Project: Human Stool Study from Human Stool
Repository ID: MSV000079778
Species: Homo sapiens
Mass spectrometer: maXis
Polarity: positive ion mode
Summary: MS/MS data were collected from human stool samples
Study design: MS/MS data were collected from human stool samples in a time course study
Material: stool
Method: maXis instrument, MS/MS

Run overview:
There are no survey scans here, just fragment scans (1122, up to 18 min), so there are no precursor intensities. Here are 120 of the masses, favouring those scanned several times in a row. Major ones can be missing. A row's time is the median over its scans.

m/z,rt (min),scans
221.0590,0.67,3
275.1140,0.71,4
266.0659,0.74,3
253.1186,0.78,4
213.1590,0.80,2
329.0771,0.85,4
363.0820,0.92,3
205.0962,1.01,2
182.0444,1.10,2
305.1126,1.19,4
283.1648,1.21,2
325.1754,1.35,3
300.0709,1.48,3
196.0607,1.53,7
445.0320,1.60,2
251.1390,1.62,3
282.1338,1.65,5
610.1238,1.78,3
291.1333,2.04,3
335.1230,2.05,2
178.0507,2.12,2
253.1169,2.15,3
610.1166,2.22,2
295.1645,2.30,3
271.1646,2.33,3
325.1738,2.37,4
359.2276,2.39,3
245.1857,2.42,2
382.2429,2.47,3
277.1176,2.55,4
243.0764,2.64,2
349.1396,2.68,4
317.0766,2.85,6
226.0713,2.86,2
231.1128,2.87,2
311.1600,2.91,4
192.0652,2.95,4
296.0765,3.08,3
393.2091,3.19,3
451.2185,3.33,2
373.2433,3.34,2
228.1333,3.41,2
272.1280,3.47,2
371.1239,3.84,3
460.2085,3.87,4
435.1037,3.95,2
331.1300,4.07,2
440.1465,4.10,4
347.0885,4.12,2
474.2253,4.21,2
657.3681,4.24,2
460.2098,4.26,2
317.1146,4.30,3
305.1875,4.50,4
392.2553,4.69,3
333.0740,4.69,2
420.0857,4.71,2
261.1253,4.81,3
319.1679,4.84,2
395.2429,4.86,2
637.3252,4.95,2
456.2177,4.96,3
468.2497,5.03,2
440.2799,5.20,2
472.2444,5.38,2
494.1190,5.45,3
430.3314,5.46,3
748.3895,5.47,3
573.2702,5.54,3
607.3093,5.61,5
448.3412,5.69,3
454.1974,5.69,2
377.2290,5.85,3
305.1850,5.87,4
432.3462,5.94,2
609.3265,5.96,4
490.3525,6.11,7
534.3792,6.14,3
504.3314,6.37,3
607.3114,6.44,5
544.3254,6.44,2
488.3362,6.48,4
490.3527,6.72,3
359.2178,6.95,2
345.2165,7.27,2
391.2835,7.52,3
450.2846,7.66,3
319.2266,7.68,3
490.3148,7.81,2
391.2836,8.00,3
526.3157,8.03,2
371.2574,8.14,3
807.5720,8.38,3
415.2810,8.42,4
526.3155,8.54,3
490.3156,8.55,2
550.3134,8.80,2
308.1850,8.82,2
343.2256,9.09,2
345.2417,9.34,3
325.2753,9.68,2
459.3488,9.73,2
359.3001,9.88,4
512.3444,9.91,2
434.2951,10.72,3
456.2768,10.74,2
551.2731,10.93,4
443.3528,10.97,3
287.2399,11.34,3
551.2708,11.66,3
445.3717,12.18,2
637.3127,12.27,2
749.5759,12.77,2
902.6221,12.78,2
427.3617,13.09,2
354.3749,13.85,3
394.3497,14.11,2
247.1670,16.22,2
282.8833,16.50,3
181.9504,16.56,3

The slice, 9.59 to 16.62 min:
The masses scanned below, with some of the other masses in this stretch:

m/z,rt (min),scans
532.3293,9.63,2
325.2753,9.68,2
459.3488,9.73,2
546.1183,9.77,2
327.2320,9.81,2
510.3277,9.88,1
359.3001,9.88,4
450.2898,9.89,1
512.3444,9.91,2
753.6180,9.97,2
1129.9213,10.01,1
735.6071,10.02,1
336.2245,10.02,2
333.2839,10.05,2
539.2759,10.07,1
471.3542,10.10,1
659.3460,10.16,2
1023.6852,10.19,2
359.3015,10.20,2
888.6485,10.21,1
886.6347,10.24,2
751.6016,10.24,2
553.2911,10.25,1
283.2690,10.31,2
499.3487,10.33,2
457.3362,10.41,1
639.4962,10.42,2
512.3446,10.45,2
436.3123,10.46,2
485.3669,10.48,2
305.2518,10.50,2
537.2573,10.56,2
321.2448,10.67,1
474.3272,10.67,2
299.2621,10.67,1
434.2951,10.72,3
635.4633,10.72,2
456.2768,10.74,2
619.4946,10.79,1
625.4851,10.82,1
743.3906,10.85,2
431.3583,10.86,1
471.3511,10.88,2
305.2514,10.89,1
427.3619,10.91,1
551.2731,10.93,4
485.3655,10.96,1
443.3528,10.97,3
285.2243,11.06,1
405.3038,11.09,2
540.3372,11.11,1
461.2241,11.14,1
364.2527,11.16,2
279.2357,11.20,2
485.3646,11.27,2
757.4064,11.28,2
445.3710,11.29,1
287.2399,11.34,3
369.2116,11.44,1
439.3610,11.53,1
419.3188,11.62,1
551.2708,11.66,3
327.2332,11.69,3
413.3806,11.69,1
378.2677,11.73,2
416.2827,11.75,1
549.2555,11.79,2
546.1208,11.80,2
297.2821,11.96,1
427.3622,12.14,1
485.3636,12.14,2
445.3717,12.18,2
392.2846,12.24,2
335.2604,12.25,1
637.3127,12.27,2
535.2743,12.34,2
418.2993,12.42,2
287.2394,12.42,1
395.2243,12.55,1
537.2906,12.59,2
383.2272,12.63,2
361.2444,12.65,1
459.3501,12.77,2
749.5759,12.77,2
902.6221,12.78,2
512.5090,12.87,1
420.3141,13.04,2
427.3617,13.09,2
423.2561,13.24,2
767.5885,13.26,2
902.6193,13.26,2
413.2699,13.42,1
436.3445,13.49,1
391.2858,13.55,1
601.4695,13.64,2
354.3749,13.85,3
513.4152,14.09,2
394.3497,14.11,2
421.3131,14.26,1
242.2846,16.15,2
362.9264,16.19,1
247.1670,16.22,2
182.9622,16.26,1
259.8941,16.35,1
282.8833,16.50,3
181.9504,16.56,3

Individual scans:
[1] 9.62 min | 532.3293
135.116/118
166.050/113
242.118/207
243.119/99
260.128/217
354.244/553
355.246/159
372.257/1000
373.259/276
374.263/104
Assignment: Fragments with one fitting formula: 135.116 C10H15+.

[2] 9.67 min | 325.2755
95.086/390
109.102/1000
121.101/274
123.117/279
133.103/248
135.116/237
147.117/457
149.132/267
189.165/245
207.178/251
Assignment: Ion formula probably C20H37O3+. This scan alone may not settle the call.
Peak assignments:
149.132 = C11H17+
147.117 = C11H15+
135.116 = C10H15+
123.117 = C9H15+
121.101 = C9H13+
109.102 = C8H13+
95.086 = C7H11+

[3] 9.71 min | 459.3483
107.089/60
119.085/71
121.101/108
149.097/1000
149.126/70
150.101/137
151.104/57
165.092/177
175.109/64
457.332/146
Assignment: Ion formula probably C29H47O4+. This scan alone may not settle the call.
Peak assignments:
165.092 = C10H13O2+
149.097 = C10H13O+
121.101 = C9H13+
119.085 = C9H11+

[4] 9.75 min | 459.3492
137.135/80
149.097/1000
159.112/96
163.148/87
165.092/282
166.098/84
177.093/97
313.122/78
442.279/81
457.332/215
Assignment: Ion formula probably C29H47O4+. This scan alone may not settle the call.
Peak assignments:
165.092 = C10H13O2+
163.148 = C12H19+
149.097 = C10H13O+

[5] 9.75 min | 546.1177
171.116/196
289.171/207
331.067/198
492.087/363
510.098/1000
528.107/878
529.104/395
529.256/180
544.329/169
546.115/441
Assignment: Ion formula probably C27H20N3O10+. This spectrum alone may not be enough to confirm it.

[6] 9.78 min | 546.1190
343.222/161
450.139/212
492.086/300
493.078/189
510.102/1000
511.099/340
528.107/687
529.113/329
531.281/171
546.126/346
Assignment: Formula candidates: C23H28BrF3N3O4+, score 0.16. Losses from the precursor: H2O to 528.107, 3 H2O to 492.086.

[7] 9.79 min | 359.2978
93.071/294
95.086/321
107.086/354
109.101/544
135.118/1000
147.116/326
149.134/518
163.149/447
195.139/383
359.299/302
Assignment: Fragments with one fitting formula: 109.101 C8H13+, 107.086 C8H11+, 95.086 C7H11+, 93.071 C7H9+.

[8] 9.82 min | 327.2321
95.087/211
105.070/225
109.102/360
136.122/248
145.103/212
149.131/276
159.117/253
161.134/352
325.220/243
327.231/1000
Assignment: Ion formula probably C22H31O2+.

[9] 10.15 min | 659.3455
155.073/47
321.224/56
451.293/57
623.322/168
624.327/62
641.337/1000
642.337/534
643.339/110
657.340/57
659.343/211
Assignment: Losses from the precursor: H2O to 641.337, 2 H2O to 623.322.

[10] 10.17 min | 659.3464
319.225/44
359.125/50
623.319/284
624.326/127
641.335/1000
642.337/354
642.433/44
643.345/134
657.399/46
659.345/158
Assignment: Formula candidates: C40H48N2NaO5+, score 0.55. Top candidate: [M+Na]+ of C40H48N2O5. Losses from the precursor: H2O to 641.335.

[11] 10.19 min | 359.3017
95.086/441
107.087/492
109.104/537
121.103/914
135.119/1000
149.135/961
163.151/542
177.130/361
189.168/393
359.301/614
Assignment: Fragments with one fitting formula: 95.086 C7H11+.

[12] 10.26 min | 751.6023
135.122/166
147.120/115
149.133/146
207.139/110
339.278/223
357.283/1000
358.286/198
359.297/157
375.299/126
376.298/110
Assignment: Fragments with one fitting formula: 149.133 C11H17+.

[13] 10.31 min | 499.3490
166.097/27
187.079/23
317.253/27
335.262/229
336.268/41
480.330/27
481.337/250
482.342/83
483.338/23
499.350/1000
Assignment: Losses from the precursor: H2O to 481.337.

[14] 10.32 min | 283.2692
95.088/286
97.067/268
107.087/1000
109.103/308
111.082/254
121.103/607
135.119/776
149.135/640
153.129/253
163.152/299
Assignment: Not annotated.

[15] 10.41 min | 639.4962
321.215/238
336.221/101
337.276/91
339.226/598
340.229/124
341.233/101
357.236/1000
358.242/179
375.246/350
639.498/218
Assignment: Ion formula probably C36H67N2O7+. This spectrum alone may not be enough to confirm it.
Ranked candidates for C36H66N2O7 [M+H]+:
CC(C)CCCCCCCC=CCCC(=O)OC(CCCCCCCCCCC(C)C)CC(=O)NCC(=O)NC(CO)C(=O)O 0.16
CCCCCC=CCCCCCCCC(=O)OC(CCCCCCCC)CCCCCCC(=O)NCC(=O)NC(CO)C(=O)O 0.06
none of these 0.78
Peak assignments:
639.498 = C36H67N2O7+ (precursor)
375.246 = C18H35N2O6+
357.236 = C18H33N2O5+
341.233 = C19H33O5+
339.226 = C18H31N2O4+
321.215 = C18H29N2O3+

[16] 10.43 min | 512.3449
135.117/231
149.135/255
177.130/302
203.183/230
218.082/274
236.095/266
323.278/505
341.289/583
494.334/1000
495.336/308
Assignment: Losses from the precursor: H2O to 494.334. Fragments with one fitting formula: 135.117 C10H15+.

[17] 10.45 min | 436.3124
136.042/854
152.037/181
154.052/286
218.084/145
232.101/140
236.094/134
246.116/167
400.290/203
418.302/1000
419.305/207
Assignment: Losses from the precursor: H2O to 418.302, 2 H2O to 400.290.

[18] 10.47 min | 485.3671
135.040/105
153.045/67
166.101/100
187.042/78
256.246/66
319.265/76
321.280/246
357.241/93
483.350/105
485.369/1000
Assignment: Unknown.

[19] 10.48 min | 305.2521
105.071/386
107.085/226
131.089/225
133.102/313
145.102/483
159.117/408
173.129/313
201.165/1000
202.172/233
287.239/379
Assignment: No confident match or formula.

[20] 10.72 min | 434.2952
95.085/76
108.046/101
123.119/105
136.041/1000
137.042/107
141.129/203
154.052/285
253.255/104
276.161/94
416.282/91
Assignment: Fragments with one fitting formula: 95.085 C7H11+.

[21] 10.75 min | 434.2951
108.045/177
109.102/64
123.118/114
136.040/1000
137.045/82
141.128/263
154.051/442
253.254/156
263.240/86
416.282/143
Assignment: Fragments with one fitting formula: 141.128 C9H17O+, 108.045 C6H6NO+.

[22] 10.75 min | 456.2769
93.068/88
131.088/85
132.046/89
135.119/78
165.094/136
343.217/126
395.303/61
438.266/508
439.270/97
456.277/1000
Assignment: Formula candidates: C24H42NO5S+, score 0.56. Top candidate: [M+H]+ of C24H41NO5S. Under C24H42NO5S+: assigned product ions: 438.266 C24H40NO4S+, 165.094 C7H17O2S+, 132.046 C5H10NOS+, 131.088 C7H15S+. Losses from the precursor: H2O to 438.266.

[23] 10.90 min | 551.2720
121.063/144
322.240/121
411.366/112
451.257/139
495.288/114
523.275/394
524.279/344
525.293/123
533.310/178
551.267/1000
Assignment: Losses from the precursor: CO to 523.275.

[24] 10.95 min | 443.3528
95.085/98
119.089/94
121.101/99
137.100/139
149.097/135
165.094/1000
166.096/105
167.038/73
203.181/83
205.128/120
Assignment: Ion formula probably C29H47O3+. This scan alone may not settle the call. Much of the strong signal is not assigned to this ion.

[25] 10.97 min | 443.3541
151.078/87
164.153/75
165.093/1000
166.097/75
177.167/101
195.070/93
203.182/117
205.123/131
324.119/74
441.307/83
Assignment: Ion formula probably C29H47O3+. This scan alone may not settle the call. Much of the strong signal is not assigned to this ion.

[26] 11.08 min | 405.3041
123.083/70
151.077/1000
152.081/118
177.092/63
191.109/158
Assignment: Formula candidates: C22H45O4S+, score 0.09.

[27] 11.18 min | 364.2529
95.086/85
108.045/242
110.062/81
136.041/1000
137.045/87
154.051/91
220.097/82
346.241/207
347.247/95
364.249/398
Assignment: Ion formula probably C18H38NO4S+. This scan alone may not settle the call.

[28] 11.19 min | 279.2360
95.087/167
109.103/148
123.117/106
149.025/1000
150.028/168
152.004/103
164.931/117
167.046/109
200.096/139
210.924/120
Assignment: No annotation.

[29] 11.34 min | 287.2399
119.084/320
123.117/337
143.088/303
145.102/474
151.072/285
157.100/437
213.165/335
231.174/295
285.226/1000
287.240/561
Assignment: No annotation.

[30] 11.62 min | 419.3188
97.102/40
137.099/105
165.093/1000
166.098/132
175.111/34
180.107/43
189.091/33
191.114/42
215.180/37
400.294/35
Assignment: Formula candidates: C23H47O4S+, score 0.09.

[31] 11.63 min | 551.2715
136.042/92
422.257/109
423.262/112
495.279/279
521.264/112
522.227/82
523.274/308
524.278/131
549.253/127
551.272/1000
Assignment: Losses from the precursor: CO to 523.274, CH2O to 521.264.

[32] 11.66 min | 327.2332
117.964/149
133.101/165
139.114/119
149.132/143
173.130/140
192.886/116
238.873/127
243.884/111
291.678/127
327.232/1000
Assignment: Ion formula probably C22H31O2+. This scan alone may not settle the call.

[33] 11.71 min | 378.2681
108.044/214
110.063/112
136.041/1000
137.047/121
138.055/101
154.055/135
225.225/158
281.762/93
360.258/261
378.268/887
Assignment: Losses from the precursor: H2O to 360.258.

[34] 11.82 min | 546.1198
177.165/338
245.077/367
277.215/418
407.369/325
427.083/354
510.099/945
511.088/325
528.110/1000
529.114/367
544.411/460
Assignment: Losses from the precursor: H2O to 528.110, 2 H2O to 510.099.

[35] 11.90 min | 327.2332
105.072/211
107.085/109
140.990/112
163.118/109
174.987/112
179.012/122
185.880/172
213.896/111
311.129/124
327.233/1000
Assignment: Ion formula probably C22H31O2+. This scan alone may not settle the call. Much of the strong signal is not assigned to this ion.

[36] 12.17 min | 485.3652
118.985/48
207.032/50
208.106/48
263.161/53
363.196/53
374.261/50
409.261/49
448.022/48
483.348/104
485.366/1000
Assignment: Ion formula probably C31H49O4+. This scan alone may not settle the call.

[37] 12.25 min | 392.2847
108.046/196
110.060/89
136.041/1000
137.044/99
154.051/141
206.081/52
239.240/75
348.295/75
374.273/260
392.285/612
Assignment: Formula candidates: C20H42NO4S+, score 0.49. Losses from the precursor: H2O to 374.273.

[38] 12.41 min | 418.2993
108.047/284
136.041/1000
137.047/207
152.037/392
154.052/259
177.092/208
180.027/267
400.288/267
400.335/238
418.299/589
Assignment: Losses from the precursor: H2O to 400.288.

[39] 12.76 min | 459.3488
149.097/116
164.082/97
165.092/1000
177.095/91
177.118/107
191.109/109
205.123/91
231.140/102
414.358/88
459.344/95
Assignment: Composition C29H47O4+; not identified further. This scan alone may not settle the call.

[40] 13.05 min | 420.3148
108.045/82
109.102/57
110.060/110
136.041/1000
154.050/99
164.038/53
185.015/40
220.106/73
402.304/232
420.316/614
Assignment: Losses from the precursor: H2O to 402.304. Fragments with one fitting formula: 109.102 C8H13+, 108.045 C6H6NO+.

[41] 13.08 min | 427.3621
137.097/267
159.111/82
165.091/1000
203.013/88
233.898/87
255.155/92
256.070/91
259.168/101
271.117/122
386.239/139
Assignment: Formula candidates: C23H47N4O3+, score 0.08. Fragments with one fitting formula: 137.097 C9H13O+.

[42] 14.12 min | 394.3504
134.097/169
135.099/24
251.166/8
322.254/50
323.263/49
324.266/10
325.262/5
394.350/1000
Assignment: Ion formula probably C21H48NO5+. This spectrum alone may not be enough to confirm it.

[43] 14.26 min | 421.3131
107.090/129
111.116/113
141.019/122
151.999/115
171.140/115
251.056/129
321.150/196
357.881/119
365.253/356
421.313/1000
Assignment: Losses from the precursor: C4H8 to 365.253. Fragments with one fitting formula: 111.116 C8H15+.

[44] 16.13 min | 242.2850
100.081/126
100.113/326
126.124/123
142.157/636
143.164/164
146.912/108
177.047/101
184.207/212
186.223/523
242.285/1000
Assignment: Ion formula probably C16H36N+.

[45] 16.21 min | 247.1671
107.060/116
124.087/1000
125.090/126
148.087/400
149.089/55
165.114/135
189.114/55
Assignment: Ion formula probably C12H19N6+.
Peak assignments:
189.114 = C10H13N4+ (loss of C2H6N2)
165.114 = C8H13N4+ (loss of C4H6N2)
148.087 = C8H10N3+ (loss of C4H9N3)
124.087 = C6H10N3+
107.060 = C6H7N2+

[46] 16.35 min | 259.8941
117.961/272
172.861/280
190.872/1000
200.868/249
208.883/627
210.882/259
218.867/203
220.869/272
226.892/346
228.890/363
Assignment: No annotation.

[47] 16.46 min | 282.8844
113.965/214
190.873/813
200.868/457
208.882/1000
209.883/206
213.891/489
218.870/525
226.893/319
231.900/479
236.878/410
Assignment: Likely inorganic or metal-containing ion.

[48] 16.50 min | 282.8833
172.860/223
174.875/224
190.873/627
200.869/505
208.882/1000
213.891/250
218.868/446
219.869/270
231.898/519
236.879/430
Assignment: Likely inorganic or metal-containing ion. This scan alone may not settle the call.

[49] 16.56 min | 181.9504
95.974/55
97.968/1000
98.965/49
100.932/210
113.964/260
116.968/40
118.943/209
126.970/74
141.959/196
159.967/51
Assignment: Likely inorganic or metal-containing ion.

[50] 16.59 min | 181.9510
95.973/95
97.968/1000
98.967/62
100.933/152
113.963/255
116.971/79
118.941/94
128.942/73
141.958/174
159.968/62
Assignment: Likely inorganic or metal-containing ion.

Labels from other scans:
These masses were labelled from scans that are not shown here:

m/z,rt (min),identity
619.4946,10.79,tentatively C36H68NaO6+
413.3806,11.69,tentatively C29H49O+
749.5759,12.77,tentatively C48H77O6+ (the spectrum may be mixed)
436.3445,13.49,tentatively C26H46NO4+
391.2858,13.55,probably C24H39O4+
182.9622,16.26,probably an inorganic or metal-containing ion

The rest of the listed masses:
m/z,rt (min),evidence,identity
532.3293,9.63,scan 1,unknown
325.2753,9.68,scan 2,tentatively C20H37O3+
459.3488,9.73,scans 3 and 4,tentatively C29H47O4+
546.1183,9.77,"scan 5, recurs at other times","tentatively C27H20N3O10+ (perhaps background, or a peak's tail)"
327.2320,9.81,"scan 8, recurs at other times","tentatively C22H31O2+ (perhaps background, or a peak's tail)"
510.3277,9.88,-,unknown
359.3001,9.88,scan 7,unknown
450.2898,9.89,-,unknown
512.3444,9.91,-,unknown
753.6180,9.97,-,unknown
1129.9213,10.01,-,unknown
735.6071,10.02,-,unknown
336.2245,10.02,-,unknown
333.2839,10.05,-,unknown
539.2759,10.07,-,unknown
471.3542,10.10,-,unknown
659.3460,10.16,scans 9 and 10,unknown
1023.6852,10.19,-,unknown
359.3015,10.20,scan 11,unknown
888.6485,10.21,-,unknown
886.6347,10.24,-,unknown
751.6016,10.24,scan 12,unknown
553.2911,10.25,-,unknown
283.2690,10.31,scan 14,unknown
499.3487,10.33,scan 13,unknown
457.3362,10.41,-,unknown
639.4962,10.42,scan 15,tentatively C36H67N2O7+
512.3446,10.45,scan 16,unknown
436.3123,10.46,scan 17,unknown
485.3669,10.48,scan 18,unknown
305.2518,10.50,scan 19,unknown
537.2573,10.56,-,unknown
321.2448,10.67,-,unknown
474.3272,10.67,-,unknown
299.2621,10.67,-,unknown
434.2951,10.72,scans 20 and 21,unknown
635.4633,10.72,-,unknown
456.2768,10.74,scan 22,unknown
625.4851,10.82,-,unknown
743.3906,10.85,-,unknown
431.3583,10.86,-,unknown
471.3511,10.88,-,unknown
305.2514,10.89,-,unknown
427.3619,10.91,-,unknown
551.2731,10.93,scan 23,unknown
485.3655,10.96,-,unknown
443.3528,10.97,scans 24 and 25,tentatively C29H47O3+ (the spectrum may be mixed)
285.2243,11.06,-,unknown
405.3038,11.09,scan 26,unknown
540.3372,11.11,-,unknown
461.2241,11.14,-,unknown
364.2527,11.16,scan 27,tentatively C18H38NO4S+
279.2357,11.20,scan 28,unknown
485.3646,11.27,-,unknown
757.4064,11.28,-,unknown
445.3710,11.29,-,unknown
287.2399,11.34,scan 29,unknown
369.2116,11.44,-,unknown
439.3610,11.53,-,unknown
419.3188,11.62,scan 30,unknown
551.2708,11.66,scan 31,unknown
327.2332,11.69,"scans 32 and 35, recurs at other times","tentatively C22H31O2+ (perhaps background, or a peak's tail)"
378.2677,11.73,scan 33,unknown
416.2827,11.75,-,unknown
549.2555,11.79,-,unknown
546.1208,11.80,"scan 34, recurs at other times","unknown (perhaps background, or a peak's tail)"
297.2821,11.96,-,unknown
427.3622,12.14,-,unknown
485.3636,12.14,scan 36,tentatively C31H49O4+
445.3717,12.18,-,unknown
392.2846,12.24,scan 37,unknown
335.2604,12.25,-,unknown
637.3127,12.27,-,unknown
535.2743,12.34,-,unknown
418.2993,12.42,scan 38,unknown
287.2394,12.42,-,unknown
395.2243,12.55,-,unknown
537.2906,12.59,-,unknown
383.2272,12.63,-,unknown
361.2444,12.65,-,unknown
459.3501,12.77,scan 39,probably C29H47O4+
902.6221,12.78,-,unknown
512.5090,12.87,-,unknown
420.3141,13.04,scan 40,unknown
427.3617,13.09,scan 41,unknown
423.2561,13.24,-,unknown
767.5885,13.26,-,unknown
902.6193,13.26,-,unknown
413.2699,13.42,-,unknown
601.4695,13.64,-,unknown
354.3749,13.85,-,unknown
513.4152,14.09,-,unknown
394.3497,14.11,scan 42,tentatively C21H48NO5+
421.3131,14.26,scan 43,unknown
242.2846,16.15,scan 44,tentatively C16H36N+
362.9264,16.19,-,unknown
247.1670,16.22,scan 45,tentatively C12H19N6+
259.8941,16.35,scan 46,unknown
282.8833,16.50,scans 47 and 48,probably an inorganic or metal-containing ion
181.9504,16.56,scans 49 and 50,probably an inorganic or metal-containing ion